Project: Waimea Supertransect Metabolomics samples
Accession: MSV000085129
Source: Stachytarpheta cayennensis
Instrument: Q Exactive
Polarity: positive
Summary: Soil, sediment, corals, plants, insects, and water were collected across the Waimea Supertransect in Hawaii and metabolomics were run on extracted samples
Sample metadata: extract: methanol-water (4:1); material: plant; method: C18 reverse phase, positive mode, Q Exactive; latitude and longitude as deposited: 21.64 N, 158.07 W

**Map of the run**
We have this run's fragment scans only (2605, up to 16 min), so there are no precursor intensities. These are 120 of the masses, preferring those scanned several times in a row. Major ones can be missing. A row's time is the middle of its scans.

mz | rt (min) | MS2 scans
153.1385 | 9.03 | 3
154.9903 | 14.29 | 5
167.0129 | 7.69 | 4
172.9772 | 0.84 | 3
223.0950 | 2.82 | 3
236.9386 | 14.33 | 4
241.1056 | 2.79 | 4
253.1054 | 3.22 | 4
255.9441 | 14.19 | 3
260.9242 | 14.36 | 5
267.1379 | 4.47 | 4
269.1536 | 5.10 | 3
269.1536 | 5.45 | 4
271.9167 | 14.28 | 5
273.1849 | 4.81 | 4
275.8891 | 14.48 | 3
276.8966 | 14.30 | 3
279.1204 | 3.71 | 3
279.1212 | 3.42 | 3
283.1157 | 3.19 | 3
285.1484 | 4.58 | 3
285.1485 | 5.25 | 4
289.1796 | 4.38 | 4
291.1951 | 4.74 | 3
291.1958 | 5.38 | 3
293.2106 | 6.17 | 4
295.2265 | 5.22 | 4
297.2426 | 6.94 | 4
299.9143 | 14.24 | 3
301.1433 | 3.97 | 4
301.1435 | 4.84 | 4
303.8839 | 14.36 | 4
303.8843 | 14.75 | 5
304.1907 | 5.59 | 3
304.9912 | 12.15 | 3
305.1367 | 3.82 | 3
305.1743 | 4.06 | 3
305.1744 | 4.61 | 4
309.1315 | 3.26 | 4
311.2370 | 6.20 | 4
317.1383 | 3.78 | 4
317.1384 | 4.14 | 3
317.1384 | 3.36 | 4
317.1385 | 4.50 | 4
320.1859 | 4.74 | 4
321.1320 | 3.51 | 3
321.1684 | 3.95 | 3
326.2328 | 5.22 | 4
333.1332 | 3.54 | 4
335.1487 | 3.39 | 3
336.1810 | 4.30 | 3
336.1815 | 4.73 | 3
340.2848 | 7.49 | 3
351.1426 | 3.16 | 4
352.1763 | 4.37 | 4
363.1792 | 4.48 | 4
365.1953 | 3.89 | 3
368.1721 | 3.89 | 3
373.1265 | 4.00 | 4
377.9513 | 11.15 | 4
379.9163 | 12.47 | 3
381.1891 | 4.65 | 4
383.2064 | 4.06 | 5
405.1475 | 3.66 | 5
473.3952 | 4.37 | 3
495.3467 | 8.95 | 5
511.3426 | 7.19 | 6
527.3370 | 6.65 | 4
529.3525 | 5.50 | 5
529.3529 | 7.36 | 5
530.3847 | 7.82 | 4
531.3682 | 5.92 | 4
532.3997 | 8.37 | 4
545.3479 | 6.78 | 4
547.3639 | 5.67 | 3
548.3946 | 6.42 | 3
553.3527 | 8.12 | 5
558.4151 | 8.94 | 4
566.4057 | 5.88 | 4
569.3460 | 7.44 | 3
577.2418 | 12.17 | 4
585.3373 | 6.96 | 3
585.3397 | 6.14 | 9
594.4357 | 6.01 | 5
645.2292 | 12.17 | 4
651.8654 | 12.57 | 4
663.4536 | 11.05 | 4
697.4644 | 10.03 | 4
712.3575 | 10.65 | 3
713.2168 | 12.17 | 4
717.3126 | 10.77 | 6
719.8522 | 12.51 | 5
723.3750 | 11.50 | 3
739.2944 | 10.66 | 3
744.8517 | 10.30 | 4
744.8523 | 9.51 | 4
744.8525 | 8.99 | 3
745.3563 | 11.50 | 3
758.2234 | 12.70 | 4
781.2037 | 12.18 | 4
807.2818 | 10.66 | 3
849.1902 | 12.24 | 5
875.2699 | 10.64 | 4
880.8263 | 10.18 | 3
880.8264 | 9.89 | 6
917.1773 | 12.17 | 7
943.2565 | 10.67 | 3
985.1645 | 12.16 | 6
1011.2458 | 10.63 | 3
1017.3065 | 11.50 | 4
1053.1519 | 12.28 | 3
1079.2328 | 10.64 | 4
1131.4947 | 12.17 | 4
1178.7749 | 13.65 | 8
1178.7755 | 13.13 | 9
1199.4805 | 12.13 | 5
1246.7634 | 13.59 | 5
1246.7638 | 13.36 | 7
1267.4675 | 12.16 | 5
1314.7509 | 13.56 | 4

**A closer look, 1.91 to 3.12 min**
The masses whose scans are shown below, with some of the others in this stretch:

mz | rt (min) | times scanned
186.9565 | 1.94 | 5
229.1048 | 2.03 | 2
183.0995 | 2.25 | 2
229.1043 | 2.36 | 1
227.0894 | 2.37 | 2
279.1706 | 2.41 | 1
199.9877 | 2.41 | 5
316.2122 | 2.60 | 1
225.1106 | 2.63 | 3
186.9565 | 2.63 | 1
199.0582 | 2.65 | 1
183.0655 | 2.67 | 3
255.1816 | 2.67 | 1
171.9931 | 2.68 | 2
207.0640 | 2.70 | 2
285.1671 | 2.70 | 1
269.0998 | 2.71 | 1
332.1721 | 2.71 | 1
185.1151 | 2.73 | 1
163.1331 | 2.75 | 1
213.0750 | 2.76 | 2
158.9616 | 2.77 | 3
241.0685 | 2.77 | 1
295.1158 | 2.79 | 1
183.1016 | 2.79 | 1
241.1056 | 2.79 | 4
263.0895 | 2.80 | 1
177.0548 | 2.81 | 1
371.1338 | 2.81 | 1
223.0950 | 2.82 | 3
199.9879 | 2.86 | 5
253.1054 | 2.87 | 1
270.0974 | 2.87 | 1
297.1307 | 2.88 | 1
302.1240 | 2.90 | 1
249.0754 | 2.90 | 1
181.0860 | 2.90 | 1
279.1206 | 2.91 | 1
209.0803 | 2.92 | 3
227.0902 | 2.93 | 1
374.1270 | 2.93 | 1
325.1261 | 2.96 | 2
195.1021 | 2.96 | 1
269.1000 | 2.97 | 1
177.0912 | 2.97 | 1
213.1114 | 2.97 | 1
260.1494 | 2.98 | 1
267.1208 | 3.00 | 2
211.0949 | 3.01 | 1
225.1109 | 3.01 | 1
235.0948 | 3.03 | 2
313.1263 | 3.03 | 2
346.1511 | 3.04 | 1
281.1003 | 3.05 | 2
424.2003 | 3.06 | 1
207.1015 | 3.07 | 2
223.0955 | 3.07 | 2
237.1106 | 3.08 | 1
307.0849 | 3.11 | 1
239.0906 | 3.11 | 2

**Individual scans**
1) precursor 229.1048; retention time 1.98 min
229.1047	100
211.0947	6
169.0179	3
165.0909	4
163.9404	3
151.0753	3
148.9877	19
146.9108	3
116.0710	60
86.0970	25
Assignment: Mass differences fit H2O to 211.0947. Low-mass fragments fit 86.0970 C5H12N+. Often a marker: 86.0970 (leucine or isoleucine immonium); isomers are possible.

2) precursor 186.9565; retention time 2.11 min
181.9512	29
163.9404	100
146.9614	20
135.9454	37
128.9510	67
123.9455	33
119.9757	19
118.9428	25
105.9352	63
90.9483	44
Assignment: Likely inorganic or metal-containing ion.

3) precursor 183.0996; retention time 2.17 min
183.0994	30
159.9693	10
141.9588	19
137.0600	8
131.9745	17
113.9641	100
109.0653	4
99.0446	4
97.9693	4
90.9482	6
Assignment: Likely inorganic or metal-containing ion. This scan alone may not settle the call.

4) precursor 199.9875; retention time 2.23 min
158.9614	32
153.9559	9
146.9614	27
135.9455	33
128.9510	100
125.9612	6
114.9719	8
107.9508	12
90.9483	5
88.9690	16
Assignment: Likely inorganic or metal-containing ion.

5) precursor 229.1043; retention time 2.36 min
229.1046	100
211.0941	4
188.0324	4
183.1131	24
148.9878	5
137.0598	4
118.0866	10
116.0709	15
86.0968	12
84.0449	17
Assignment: Mass differences fit H2O to 211.0941.

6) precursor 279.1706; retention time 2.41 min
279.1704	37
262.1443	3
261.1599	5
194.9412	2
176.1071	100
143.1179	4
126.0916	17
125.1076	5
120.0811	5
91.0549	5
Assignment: Likely formula C15H22N2O3 ([M+H]+, ion C15H23N2O3+). Likely class: Carboxylic acids and derivatives.
Structure candidates for C15H22N2O3 [M+H]+, most likely first: O=C(O)CCCNCCCNC(=O)Cc1ccccc1 (in silico) (0.18) | none of these (0.82)
Peaks: 91.0549: C7H7+ (C8H16N2O3 lost) | 120.0811: C8H10N+ (C7H13NO3 lost) | 125.1076: C7H13N2+ (C8H10O3 lost) | 126.0916: C7H12NO+ (C8H11NO2 lost) | 143.1179: C7H15N2O+ (C8H8O2 lost) | 176.1071: C11H14NO+ (C4H9NO2 lost) | 261.1599: C15H21N2O2+ (H2O lost) | 279.1704: C15H23N2O3+ precursor

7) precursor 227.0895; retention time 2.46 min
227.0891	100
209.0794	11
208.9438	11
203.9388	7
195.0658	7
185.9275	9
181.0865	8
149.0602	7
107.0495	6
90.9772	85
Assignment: Ion formula probably C9H16NaO5+.

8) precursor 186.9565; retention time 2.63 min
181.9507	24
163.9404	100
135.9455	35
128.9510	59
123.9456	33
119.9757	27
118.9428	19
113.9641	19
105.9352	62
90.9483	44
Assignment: Likely inorganic or metal-containing ion.

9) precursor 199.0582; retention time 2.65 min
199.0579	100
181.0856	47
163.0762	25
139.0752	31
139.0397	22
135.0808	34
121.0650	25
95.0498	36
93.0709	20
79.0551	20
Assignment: Unknown.

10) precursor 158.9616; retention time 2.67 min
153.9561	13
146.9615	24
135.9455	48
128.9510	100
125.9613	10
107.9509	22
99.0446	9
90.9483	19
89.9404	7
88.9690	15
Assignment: Likely salt cluster ion.

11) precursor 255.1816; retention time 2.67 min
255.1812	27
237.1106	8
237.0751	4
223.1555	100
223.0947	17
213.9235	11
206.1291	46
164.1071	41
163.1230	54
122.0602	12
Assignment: Ranked ion formulas (unconfirmed): C12H23N4O2+, score 0.36. Mass differences fit CH4O to 223.1555. Low-mass fragments fit 164.1071 C10H14NO+, 163.1230 C10H15N2+, 122.0602 C7H8NO+.

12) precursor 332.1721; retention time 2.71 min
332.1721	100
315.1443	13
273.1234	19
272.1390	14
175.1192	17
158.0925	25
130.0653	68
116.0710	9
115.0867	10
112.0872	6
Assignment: Likely formula C16H21N5O3 ([M+H]+, ion C16H22N5O3+). Likely class: Carboxylic acids and derivatives.
Structure candidates for C16H21N5O3 [M+H]+, most likely first: N=C(N)NCCCC(NC(=O)Cc1c[nH]c2ccccc12)C(=O)O (in silico) (0.22) | none of these (0.78)
Peaks: 112.0872: C5H10N3+ | 115.0867: C5H11N2O+ | 116.0710: C5H10NO2+ | 130.0653: C9H8N+ | 158.0925: C6H12N3O2+ (C10H10N2O lost) | 175.1192: C6H15N4O2+ (C10H7NO lost) | 272.1390: C15H18N3O2+ (CH4N2O lost) | 273.1234: C15H17N2O3+ (CH5N3 lost) | 332.1721: C16H22N5O3+ precursor

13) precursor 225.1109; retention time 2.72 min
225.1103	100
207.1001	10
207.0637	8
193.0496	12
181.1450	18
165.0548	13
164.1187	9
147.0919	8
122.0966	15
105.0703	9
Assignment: Ion formula probably C10H18NaO4+. This spectrum alone may not be enough to confirm it.

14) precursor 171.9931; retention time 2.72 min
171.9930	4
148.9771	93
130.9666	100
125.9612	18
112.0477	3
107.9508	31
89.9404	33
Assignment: Likely inorganic or metal-containing ion.

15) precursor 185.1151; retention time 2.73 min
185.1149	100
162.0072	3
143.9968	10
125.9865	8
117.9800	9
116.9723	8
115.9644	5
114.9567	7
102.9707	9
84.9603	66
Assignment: Likely inorganic or metal-containing ion. This scan alone may not settle the call.

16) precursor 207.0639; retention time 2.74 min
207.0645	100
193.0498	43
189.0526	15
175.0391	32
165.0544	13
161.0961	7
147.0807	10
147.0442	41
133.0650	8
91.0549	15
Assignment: Ion formula probably C11H11O4+.
Peaks: 91.0549: C7H7+ (C4H4O4 lost) | 133.0650: C9H9O+ (C2H2O3 lost) | 147.0442: C9H7O2+ (C2H4O2 lost) | 165.0544: C9H9O3+ (C2H2O lost) | 175.0391: C10H7O3+ (CH4O lost) | 193.0498: C10H9O4+ (CH2 lost) | 207.0645: C11H11O4+ precursor

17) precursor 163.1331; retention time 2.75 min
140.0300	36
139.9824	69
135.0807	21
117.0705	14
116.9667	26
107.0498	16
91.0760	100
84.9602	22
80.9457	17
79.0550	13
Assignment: Likely formula C8H18O3 ([M+H]+, ion C8H19O3+). Some main peaks are unassigned, so the spectrum may be mixed.

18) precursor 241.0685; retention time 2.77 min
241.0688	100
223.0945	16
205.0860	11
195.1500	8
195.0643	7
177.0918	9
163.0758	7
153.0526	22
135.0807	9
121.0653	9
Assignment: Likely formula C9H14O6 ([M+Na]+, ion C9H14NaO6+).
Peaks: 121.0653: C8H9O+ | 153.0526: C6H10NaO3+ (C3H4O3 lost) | 241.0688: C9H14NaO6+ precursor

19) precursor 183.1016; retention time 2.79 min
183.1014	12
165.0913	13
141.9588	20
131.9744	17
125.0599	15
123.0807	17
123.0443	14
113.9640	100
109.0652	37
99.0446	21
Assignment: Likely formula C10H14O3 ([M+H]+, ion C10H15O3+).
Peaks: 99.0446: C5H7O2+ (C5H8O lost) | 109.0652: C7H9O+ (C3H6O2 lost) | 123.0443: C7H7O2+ (C3H8O lost) | 123.0807: C8H11O+ (C2H4O2 lost) | 125.0599: C7H9O2+ (C3H6O lost) | 165.0913: C10H13O2+ (H2O lost) | 183.1014: C10H15O3+ precursor

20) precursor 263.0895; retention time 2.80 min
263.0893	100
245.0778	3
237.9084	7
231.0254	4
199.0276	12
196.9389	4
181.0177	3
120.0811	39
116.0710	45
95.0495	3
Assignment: Low-mass fragments fit 120.0811 C8H10N+, 116.0710 C5H10NO2+, 95.0495 C6H7O+. Often a marker: 120.0811 (phenylalanine immonium); isomers are possible.

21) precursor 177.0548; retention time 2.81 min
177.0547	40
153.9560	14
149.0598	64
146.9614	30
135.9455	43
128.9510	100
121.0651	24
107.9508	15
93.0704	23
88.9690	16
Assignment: Ion formula probably C10H9O3+. Some main peaks are unassigned, so the spectrum may be mixed.

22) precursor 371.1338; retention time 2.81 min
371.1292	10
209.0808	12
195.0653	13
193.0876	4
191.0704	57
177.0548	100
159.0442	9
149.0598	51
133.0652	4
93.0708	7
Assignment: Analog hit: Dehydrologanin | COC(=O)C1=COC(OC2OC(CO)C(O)C(O)C2O)C2C(C)C(=O)CC12 | [M+H]+ | delta -18.0106 | -H2O. That gives C17H23O9+. The link is tentative.
Peaks: 133.0652: C9H9O+ | 149.0598: C9H9O2+ | 159.0442: C10H7O2+ | 177.0548: C10H9O3+ (C7H14O6 lost) | 191.0704: C11H11O3+ (C6H12O6 lost) | 195.0653: C10H11O4+ (C7H12O5 lost) | 209.0808: C11H13O4+ (C6H10O5 lost)

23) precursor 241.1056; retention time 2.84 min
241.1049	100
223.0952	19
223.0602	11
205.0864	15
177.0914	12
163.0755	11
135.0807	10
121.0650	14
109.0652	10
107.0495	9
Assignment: Ion formula probably C10H18NaO5+. Another ion of the same compound would help confirm this.
Peaks: 107.0495: C7H7O+ | 109.0652: C7H9O+ | 121.0650: C8H9O+ | 135.0807: C9H11O+ | 163.0755: C10H11O2+ | 223.0952: C10H16NaO4+ (H2O lost) | 241.1049: C10H18NaO5+ precursor

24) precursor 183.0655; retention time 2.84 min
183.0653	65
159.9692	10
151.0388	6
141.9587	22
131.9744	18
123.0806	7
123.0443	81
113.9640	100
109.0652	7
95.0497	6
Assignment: Likely formula C9H10O4 ([M+H]+, ion C9H11O4+). Some main peaks are unassigned, so the spectrum may be mixed.

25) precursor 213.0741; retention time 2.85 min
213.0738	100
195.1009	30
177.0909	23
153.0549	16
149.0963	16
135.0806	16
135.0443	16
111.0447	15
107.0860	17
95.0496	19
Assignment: Ion formula probably C8H14NaO5+. This spectrum alone may not be enough to confirm it.
Peaks: 95.0496: C6H7O+ | 111.0447: C6H7O2+ | 135.0443: C8H7O2+ | 153.0549: C8H9O3+ | 213.0738: C8H14NaO5+ precursor

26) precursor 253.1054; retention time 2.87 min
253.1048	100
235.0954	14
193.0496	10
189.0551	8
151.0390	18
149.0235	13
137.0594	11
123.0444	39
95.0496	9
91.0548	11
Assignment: Ranked ion formulas (unconfirmed): C7H18N4O4P+, score 0.55. The first would be C7H17N4O4P as [M+H]+. Under C7H18N4O4P+: fragments: 235.0954 C7H16N4O3P+, 193.0496 C4H10N4O3P+. Mass differences fit H2O to 235.0954.

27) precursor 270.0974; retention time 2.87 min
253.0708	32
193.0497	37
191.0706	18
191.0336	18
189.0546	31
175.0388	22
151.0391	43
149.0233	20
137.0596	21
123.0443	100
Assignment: Likely formula C12H12O6 ([M+NH4]+, ion C12H16NO6+).
Peaks: 123.0443: C7H7O2+ (C5H9NO4 lost) | 137.0596: C8H9O2+ (C4H7NO4 lost) | 149.0233: C8H5O3+ (C4H11NO3 lost) | 151.0391: C8H7O3+ (C4H9NO3 lost) | 175.0388: C10H7O3+ | 189.0546: C11H9O3+ | 191.0336: C10H7O4+ | 191.0706: C11H11O3+ (CH5NO3 lost) | 193.0497: C10H9O4+ (C2H7NO2 lost) | 253.0708: C12H13O6+ (NH3 lost)

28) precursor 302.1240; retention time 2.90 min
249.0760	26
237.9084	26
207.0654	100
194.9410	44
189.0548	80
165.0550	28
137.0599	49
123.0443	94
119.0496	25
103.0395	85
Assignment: Ion formula C13H20NO7+; adduct and structure open.
Peaks: 103.0395: C4H7O3+ (C9H13NO4 lost) | 119.0496: C8H7O+ (C5H13NO6 lost) | 123.0443: C7H7O2+ (C6H13NO5 lost) | 137.0599: C8H9O2+ (C5H11NO5 lost) | 165.0550: C9H9O3+ (C4H11NO4 lost) | 189.0548: C11H9O3+ | 207.0654: C11H11O4+ | 249.0760: C13H13O5+ (2 H2O + NH3 lost)

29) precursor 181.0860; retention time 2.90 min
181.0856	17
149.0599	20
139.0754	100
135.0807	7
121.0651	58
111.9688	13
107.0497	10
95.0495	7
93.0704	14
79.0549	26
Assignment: Ion formula C10H13O3+; adduct and structure open.
Peaks: 79.0549: C6H7+ (C4H6O3 lost) | 93.0704: C7H9+ (C3H4O3 lost) | 95.0495: C6H7O+ (C4H6O2 lost) | 107.0497: C7H7O+ (C3H6O2 lost) | 121.0651: C8H9O+ (C2H4O2 lost) | 135.0807: C9H11O+ (CH2O2 lost) | 139.0754: C8H11O2+ (C2H2O lost) | 149.0599: C9H9O2+ (CH4O lost) | 181.0856: C10H13O3+ precursor

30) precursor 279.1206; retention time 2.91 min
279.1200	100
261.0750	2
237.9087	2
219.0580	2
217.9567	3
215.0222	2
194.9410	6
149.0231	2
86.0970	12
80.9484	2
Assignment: Low-mass fragments fit 86.0970 C5H12N+. Often a marker: 86.0970 (leucine or isoleucine immonium); isomers are possible.

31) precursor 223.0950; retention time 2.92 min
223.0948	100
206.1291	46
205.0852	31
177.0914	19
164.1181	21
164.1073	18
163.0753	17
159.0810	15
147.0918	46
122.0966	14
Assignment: Ion formula probably C10H16NaO4+. This scan alone may not settle the call.

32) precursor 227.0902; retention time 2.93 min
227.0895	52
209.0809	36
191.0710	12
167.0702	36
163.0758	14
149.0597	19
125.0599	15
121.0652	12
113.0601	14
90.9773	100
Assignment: Mass differences fit H2O to 209.0809, C2H4O2 to 167.0702. Low-mass fragments fit 125.0599 C7H9O2+, 121.0652 C8H9O+, 113.0601 C6H9O2+.

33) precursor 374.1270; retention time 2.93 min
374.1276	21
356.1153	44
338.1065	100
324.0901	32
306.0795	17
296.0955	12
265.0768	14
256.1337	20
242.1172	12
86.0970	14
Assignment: Ranked ion formulas (unconfirmed): C18H21N3O4P+, score 0.19; C19H21ClN3O3+, score 0.15. Mass differences fit 2 H2O to 338.1065. Low-mass fragments fit 86.0970 C5H12N+.

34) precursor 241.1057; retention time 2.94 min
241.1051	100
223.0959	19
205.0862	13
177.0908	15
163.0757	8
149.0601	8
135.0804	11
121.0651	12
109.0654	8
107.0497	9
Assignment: Mass differences fit H2O to 223.0959, 2 H2O to 205.0862, CH2O2 + H2O to 177.0908. Low-mass fragments fit 121.0651 C8H9O+, 109.0654 C7H9O+, 107.0497 C7H7O+.

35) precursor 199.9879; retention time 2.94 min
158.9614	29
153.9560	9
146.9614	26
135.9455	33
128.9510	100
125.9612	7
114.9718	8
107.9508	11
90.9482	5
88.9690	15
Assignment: Likely inorganic or metal-containing ion.

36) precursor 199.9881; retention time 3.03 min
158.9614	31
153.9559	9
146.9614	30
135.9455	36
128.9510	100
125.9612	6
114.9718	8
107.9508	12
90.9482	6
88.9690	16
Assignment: Likely inorganic or metal-containing ion.

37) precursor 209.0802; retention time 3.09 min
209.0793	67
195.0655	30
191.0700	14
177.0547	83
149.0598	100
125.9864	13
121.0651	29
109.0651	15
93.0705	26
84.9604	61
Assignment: Mass differences fit H2O to 191.0700, CH4O to 177.0547, C2H4O2 to 149.0598. Low-mass fragments fit 121.0651 C8H9O+, 109.0651 C7H9O+, 93.0705 C7H9+.

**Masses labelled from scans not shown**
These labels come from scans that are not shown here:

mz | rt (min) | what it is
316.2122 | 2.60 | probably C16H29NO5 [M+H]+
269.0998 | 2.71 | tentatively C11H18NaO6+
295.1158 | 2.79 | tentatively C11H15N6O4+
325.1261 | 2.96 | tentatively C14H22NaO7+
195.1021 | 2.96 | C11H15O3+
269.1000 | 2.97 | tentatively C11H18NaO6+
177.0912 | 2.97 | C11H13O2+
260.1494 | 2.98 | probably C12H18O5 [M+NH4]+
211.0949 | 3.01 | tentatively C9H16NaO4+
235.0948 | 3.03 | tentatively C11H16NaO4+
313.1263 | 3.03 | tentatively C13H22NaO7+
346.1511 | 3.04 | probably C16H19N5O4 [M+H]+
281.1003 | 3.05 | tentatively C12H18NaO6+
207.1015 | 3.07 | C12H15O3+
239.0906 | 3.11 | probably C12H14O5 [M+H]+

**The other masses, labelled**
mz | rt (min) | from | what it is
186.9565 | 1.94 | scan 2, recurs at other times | probably an inorganic or metal-containing ion (perhaps background, or a peak's tail)
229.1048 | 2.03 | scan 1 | unlabelled
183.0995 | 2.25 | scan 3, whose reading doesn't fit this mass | unlabelled
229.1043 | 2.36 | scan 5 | unlabelled
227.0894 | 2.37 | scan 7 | tentatively C9H16NaO5+
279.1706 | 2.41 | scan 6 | probably C15H22N2O3 [M+H]+
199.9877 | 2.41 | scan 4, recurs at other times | probably an inorganic or metal-containing ion (perhaps background, or a peak's tail)
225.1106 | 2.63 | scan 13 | tentatively C10H18NaO4+
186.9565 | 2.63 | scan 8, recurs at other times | probably an inorganic or metal-containing ion (perhaps background, or a peak's tail)
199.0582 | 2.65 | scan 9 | unlabelled
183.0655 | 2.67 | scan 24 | probably C9H10O4 [M+H]+ (the spectrum may be mixed)
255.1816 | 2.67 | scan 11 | unlabelled
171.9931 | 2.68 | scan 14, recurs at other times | probably an inorganic or metal-containing ion (perhaps background, or a peak's tail)
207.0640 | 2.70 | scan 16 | tentatively C11H11O4+
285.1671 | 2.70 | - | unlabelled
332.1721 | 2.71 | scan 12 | probably C16H21N5O3 [M+H]+
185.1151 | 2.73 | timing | probably [M+Na]+ of the molecule that gives 163.1331 (C8H18O3)
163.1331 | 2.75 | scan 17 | probably C8H18O3 [M+H]+ (the spectrum may be mixed)
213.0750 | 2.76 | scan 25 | tentatively C8H14NaO5+
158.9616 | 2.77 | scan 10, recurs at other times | probably a salt cluster ion (perhaps background, or a peak's tail)
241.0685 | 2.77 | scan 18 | probably C9H14O6 [M+Na]+
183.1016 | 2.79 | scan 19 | probably C10H14O3 [M+H]+
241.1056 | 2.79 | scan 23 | tentatively C10H18NaO5+
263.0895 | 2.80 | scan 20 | unlabelled
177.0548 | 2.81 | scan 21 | tentatively C10H9O3+ (the spectrum may be mixed)
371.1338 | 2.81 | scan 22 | C17H23O9+
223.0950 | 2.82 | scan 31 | tentatively C10H16NaO4+
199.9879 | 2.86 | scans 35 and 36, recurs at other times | probably an inorganic or metal-containing ion (perhaps background, or a peak's tail)
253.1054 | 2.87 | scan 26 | unlabelled
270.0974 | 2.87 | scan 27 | probably C12H12O6 [M+NH4]+
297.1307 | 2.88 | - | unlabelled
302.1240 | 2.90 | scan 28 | C13H20NO7+
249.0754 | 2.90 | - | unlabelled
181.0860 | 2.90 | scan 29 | C10H13O3+
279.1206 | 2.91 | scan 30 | unlabelled
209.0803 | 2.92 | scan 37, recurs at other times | unlabelled (perhaps background, or a peak's tail)
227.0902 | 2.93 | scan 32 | unlabelled
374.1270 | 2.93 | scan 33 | unlabelled
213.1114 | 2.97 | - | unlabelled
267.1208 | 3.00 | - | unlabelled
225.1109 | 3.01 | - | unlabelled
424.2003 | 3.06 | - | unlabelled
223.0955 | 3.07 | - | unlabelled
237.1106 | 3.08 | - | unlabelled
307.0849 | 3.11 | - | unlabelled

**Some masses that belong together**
- At 2.75 min, 2 masses probably come from one molecule, C8H18O3: 163.1331 [M+H]+ and 185.1151 [M+Na]+.